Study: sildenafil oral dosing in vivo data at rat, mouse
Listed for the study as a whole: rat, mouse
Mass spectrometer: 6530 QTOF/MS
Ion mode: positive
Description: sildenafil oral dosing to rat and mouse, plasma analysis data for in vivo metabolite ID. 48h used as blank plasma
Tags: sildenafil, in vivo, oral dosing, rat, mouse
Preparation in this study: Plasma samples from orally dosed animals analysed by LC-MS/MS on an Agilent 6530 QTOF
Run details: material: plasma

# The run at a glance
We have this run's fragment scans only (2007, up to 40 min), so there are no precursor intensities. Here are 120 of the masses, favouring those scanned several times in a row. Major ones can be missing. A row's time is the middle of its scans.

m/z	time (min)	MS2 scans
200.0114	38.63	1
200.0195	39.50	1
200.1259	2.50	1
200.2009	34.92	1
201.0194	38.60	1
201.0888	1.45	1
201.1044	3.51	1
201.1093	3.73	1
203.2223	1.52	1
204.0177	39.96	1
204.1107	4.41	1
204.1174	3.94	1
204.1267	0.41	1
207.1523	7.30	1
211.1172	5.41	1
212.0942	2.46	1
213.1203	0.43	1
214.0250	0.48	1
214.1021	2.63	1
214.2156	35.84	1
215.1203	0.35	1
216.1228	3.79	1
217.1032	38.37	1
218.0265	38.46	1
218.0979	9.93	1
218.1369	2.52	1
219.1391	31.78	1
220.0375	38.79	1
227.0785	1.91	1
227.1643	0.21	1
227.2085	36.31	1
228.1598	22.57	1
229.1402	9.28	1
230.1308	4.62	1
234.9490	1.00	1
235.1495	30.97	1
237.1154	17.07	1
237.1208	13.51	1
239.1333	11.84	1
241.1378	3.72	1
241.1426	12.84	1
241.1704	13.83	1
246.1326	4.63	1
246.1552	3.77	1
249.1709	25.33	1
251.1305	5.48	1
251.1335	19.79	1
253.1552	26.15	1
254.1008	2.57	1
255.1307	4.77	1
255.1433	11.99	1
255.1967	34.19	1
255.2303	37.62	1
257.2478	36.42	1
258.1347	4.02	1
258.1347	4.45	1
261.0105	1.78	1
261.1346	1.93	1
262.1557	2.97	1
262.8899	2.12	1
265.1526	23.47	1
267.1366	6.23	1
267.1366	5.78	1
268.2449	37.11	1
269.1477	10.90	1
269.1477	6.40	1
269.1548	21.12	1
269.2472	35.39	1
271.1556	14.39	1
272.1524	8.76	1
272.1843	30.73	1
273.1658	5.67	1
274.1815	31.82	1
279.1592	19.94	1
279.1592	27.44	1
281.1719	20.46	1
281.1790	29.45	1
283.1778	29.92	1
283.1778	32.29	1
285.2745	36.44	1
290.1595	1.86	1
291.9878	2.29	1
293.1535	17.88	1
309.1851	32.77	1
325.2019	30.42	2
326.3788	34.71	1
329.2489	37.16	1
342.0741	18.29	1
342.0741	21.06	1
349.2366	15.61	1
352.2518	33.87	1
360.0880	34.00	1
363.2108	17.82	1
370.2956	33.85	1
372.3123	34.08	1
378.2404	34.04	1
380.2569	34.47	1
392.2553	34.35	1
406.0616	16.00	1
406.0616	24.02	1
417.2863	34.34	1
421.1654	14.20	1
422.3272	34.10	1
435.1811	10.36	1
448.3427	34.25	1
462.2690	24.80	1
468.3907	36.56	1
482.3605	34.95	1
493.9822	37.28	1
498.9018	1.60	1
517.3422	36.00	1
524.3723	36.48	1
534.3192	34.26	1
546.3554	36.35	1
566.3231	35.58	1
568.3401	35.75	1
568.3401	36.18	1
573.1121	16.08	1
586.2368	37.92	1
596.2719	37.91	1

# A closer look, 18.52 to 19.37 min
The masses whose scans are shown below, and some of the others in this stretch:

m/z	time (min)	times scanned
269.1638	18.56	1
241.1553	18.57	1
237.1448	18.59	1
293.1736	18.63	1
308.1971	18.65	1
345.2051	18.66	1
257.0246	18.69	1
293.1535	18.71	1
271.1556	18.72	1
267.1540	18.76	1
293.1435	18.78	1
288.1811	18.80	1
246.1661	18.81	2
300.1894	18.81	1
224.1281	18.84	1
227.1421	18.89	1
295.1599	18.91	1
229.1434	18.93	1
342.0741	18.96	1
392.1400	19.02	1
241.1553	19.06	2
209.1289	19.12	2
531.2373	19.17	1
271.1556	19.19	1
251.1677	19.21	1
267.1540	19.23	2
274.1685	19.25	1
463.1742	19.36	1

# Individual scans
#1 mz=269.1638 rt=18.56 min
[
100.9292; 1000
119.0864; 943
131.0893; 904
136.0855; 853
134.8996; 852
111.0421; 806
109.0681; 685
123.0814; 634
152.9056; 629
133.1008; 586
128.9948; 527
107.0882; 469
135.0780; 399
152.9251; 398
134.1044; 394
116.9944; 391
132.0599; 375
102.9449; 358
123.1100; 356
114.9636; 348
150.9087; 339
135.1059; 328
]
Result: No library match. Formula: undetermined. Fragments with one fitting formula: 133.1008 C10H13+, 119.0864 C9H11+.

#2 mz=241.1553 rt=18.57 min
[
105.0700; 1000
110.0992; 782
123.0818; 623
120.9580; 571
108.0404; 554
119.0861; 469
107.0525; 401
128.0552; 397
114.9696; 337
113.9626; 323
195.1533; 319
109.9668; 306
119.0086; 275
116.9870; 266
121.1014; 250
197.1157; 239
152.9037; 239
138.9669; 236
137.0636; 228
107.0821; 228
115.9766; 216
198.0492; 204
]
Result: Ion formula probably C12H21N2O3+. A better scan would help confirm this. Much of the strong signal is not assigned to this ion.

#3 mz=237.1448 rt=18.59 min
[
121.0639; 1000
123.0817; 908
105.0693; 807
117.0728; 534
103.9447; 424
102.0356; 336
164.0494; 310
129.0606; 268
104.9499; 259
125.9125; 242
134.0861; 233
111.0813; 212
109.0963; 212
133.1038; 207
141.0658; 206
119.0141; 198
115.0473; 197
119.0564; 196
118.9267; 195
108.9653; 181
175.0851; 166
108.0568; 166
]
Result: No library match. Formula: undetermined.

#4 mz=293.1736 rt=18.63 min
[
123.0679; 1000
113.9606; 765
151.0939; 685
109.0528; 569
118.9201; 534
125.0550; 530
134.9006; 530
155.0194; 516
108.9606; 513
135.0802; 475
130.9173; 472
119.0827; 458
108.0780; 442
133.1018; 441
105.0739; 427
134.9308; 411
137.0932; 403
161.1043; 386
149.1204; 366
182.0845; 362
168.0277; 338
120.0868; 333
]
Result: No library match. Formula: undetermined. Fragments with one fitting formula: 133.1018 C10H13+.

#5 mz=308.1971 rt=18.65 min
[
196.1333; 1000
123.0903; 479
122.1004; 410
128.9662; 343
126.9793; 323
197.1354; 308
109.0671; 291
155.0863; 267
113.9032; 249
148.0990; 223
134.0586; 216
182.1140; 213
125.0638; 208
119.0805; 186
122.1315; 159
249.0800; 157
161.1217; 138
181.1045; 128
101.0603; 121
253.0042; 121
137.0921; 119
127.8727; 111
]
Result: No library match. Formula: undetermined. Fragments with one fitting formula: 101.0603 C5H9O2+.

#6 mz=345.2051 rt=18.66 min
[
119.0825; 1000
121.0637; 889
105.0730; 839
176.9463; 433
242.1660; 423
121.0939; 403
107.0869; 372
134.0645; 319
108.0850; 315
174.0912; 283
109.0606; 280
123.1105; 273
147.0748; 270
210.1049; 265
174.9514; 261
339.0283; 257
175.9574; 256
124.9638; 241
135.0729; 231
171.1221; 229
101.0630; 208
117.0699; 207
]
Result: Ion formula probably C21H29O4+. The call may need more than this one scan. Much of the strong signal is not assigned to this ion.

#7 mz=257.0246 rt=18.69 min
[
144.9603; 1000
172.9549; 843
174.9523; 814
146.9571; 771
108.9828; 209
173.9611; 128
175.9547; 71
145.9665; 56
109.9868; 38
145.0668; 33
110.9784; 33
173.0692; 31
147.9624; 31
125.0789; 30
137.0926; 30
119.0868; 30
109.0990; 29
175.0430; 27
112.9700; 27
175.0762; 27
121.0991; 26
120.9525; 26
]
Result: Reads as inorganic or metal-containing ion. Confidence 0.80.

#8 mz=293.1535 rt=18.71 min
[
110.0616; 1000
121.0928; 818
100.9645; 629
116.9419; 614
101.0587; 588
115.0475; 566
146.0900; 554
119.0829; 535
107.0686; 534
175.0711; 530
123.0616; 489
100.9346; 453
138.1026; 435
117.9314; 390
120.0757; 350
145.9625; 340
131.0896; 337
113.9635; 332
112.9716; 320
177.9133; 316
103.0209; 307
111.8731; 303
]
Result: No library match. Formula: undetermined. Fragments with one fitting formula: 138.1026 C7H12N3+.

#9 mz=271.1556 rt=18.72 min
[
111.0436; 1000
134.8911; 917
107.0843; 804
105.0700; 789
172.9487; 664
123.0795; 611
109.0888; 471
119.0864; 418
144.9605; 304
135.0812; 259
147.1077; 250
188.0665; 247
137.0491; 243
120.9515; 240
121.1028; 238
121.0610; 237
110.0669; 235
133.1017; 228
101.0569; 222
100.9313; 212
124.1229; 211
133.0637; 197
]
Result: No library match. Formula: undetermined. Fragments with one fitting formula: 135.0812 C9H11O+, 133.1017 C10H13+, 119.0864 C9H11+, 105.0700 C8H9+.

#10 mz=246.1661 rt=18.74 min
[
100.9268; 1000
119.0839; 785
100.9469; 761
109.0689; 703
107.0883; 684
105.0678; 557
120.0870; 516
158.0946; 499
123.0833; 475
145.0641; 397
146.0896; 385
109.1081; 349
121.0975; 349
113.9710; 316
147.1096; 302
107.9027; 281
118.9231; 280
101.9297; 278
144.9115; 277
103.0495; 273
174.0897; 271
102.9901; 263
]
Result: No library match. Formula: undetermined.

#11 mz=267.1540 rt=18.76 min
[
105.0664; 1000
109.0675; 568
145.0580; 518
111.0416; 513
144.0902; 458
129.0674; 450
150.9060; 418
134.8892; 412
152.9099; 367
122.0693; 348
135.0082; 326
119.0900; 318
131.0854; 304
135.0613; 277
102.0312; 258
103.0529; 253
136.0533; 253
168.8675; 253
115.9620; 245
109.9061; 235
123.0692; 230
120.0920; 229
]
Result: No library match. Formula: undetermined. Fragments with one fitting formula: 131.0854 C10H11+.

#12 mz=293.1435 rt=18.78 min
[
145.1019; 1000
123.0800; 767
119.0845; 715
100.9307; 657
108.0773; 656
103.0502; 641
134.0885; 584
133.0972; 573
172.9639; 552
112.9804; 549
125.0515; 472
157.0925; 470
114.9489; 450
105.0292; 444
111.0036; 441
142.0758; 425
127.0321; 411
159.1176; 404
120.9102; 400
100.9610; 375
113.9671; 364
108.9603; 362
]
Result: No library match. Formula: undetermined. Fragments with one fitting formula: 159.1176 C12H15+, 145.1019 C11H13+, 133.0972 C5H13N2O2+.

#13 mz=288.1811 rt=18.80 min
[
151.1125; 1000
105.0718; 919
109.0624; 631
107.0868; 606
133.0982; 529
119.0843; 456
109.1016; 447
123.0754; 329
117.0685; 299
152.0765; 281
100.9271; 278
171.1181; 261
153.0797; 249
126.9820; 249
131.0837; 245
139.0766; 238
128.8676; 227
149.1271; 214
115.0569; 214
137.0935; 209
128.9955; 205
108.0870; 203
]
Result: Ion formula probably C14H26NO5+. Much of the strong signal is not assigned to this ion.

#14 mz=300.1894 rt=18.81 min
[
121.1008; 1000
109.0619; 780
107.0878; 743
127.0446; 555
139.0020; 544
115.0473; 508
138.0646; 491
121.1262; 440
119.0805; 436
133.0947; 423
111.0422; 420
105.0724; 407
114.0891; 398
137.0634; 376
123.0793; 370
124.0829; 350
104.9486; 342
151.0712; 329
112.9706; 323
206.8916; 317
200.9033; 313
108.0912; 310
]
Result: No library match. Formula: undetermined.

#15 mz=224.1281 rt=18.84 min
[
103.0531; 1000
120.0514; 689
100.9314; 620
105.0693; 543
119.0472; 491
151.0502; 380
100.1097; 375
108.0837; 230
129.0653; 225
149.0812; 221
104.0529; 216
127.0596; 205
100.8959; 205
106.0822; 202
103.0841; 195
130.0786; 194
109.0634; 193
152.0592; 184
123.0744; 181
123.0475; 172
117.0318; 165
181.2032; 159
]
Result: Ion formula probably C12H18NO3+. Much of the strong signal is not assigned to this ion.

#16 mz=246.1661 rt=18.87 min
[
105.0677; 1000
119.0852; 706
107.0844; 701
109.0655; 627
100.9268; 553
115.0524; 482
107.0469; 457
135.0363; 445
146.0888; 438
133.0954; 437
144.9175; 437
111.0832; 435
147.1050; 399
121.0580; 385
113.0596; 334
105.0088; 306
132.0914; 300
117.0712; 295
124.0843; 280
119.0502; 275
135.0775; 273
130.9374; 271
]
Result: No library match. Formula: undetermined.

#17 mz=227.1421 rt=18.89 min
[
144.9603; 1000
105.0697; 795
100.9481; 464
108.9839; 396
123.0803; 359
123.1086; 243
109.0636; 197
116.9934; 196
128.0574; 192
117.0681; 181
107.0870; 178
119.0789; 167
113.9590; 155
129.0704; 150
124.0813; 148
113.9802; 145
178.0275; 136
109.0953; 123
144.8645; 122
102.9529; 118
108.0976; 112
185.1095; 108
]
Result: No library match. Formula: undetermined. Fragments with one fitting formula: 129.0704 C10H9+, 105.0697 C8H9+.

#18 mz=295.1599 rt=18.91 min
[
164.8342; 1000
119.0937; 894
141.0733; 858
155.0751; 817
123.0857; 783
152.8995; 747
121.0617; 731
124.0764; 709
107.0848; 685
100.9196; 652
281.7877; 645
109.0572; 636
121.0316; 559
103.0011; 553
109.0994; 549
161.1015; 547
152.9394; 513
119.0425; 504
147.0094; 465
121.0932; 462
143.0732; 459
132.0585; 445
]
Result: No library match. Formula: undetermined. Fragments with one fitting formula: 124.0764 C7H10NO+.

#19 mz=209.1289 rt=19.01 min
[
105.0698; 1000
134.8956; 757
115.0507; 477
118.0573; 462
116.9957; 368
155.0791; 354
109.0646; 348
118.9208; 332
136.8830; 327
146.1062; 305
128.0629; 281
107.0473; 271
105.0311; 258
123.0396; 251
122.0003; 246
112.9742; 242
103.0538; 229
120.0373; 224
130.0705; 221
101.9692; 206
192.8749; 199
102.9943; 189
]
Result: Ion formula probably C11H17N2O2+. Much of the strong signal is not assigned to this ion.

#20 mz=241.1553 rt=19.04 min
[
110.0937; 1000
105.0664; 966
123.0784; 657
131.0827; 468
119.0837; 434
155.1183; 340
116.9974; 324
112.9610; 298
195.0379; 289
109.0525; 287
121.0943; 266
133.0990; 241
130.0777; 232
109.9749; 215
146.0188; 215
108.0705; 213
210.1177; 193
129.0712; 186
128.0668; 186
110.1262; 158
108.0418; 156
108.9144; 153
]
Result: Ion formula probably C12H21N2O3+. A better scan would help confirm this. Much of the strong signal is not assigned to this ion.

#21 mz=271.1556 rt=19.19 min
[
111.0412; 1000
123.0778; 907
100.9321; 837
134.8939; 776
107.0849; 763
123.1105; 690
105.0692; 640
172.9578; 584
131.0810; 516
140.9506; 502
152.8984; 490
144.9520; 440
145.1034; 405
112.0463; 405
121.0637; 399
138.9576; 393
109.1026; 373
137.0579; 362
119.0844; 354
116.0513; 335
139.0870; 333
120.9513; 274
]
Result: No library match. Formula: undetermined. Mass differences fit C6H10O5 to 109.1026. Fragments with one fitting formula: 139.0870 C7H11N2O+, 107.0849 C8H11+, 105.0692 C8H9+.

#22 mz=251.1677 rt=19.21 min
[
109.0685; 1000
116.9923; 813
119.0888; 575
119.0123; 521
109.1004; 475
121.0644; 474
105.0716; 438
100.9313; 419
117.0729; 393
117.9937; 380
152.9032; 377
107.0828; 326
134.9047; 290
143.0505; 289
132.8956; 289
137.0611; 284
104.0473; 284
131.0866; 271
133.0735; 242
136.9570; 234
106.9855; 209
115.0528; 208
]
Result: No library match. Formula: undetermined.

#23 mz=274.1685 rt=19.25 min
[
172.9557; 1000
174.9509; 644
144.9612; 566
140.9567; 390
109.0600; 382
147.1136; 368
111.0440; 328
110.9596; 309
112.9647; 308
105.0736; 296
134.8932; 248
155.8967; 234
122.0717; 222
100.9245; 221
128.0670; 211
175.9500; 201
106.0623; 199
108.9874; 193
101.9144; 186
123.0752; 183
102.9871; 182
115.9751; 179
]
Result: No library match. Formula: undetermined.

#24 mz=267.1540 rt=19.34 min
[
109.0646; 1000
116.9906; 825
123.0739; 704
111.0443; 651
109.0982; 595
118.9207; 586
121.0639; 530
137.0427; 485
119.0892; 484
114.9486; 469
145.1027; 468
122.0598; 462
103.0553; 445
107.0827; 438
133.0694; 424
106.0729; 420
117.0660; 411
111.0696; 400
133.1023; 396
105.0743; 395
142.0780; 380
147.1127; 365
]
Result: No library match. Formula: undetermined. Fragments with one fitting formula: 147.1127 C6H15N2O2+, 117.0660 C4H9N2O2+.

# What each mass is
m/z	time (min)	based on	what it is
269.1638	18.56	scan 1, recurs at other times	unknown (perhaps background, or a peak's tail)
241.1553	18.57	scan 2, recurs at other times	tentatively C12H21N2O3+ (the spectrum may be mixed) (perhaps background, or a peak's tail)
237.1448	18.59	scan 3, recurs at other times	unknown (perhaps background, or a peak's tail)
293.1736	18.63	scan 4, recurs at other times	unknown (perhaps background, or a peak's tail)
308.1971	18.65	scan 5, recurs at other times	unknown (perhaps background, or a peak's tail)
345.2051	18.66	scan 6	tentatively C21H29O4+ (the spectrum may be mixed)
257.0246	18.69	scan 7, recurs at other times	probably an inorganic or metal-containing ion (perhaps background, or a peak's tail)
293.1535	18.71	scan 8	unknown
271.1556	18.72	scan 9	unknown
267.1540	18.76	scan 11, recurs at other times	unknown (perhaps background, or a peak's tail)
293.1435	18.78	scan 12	unknown
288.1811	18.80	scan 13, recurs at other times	tentatively C14H26NO5+ (the spectrum may be mixed) (perhaps background, or a peak's tail)
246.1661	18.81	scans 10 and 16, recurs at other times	unknown (perhaps background, or a peak's tail)
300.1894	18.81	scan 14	unknown
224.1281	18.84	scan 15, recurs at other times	tentatively C12H18NO3+ (the spectrum may be mixed) (perhaps background, or a peak's tail)
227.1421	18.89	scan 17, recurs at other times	unknown (perhaps background, or a peak's tail)
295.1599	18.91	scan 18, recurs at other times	unknown (perhaps background, or a peak's tail)
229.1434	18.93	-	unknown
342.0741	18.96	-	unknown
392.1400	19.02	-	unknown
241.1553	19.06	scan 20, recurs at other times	tentatively C12H21N2O3+ (the spectrum may be mixed) (perhaps background, or a peak's tail)
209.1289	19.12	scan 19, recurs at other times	tentatively C11H17N2O2+ (the spectrum may be mixed) (perhaps background, or a peak's tail)
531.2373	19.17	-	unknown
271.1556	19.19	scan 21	unknown
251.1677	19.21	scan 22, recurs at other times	unknown (perhaps background, or a peak's tail)
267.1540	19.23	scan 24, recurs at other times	unknown (perhaps background, or a peak's tail)
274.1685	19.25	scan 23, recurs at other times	unknown (perhaps background, or a peak's tail)
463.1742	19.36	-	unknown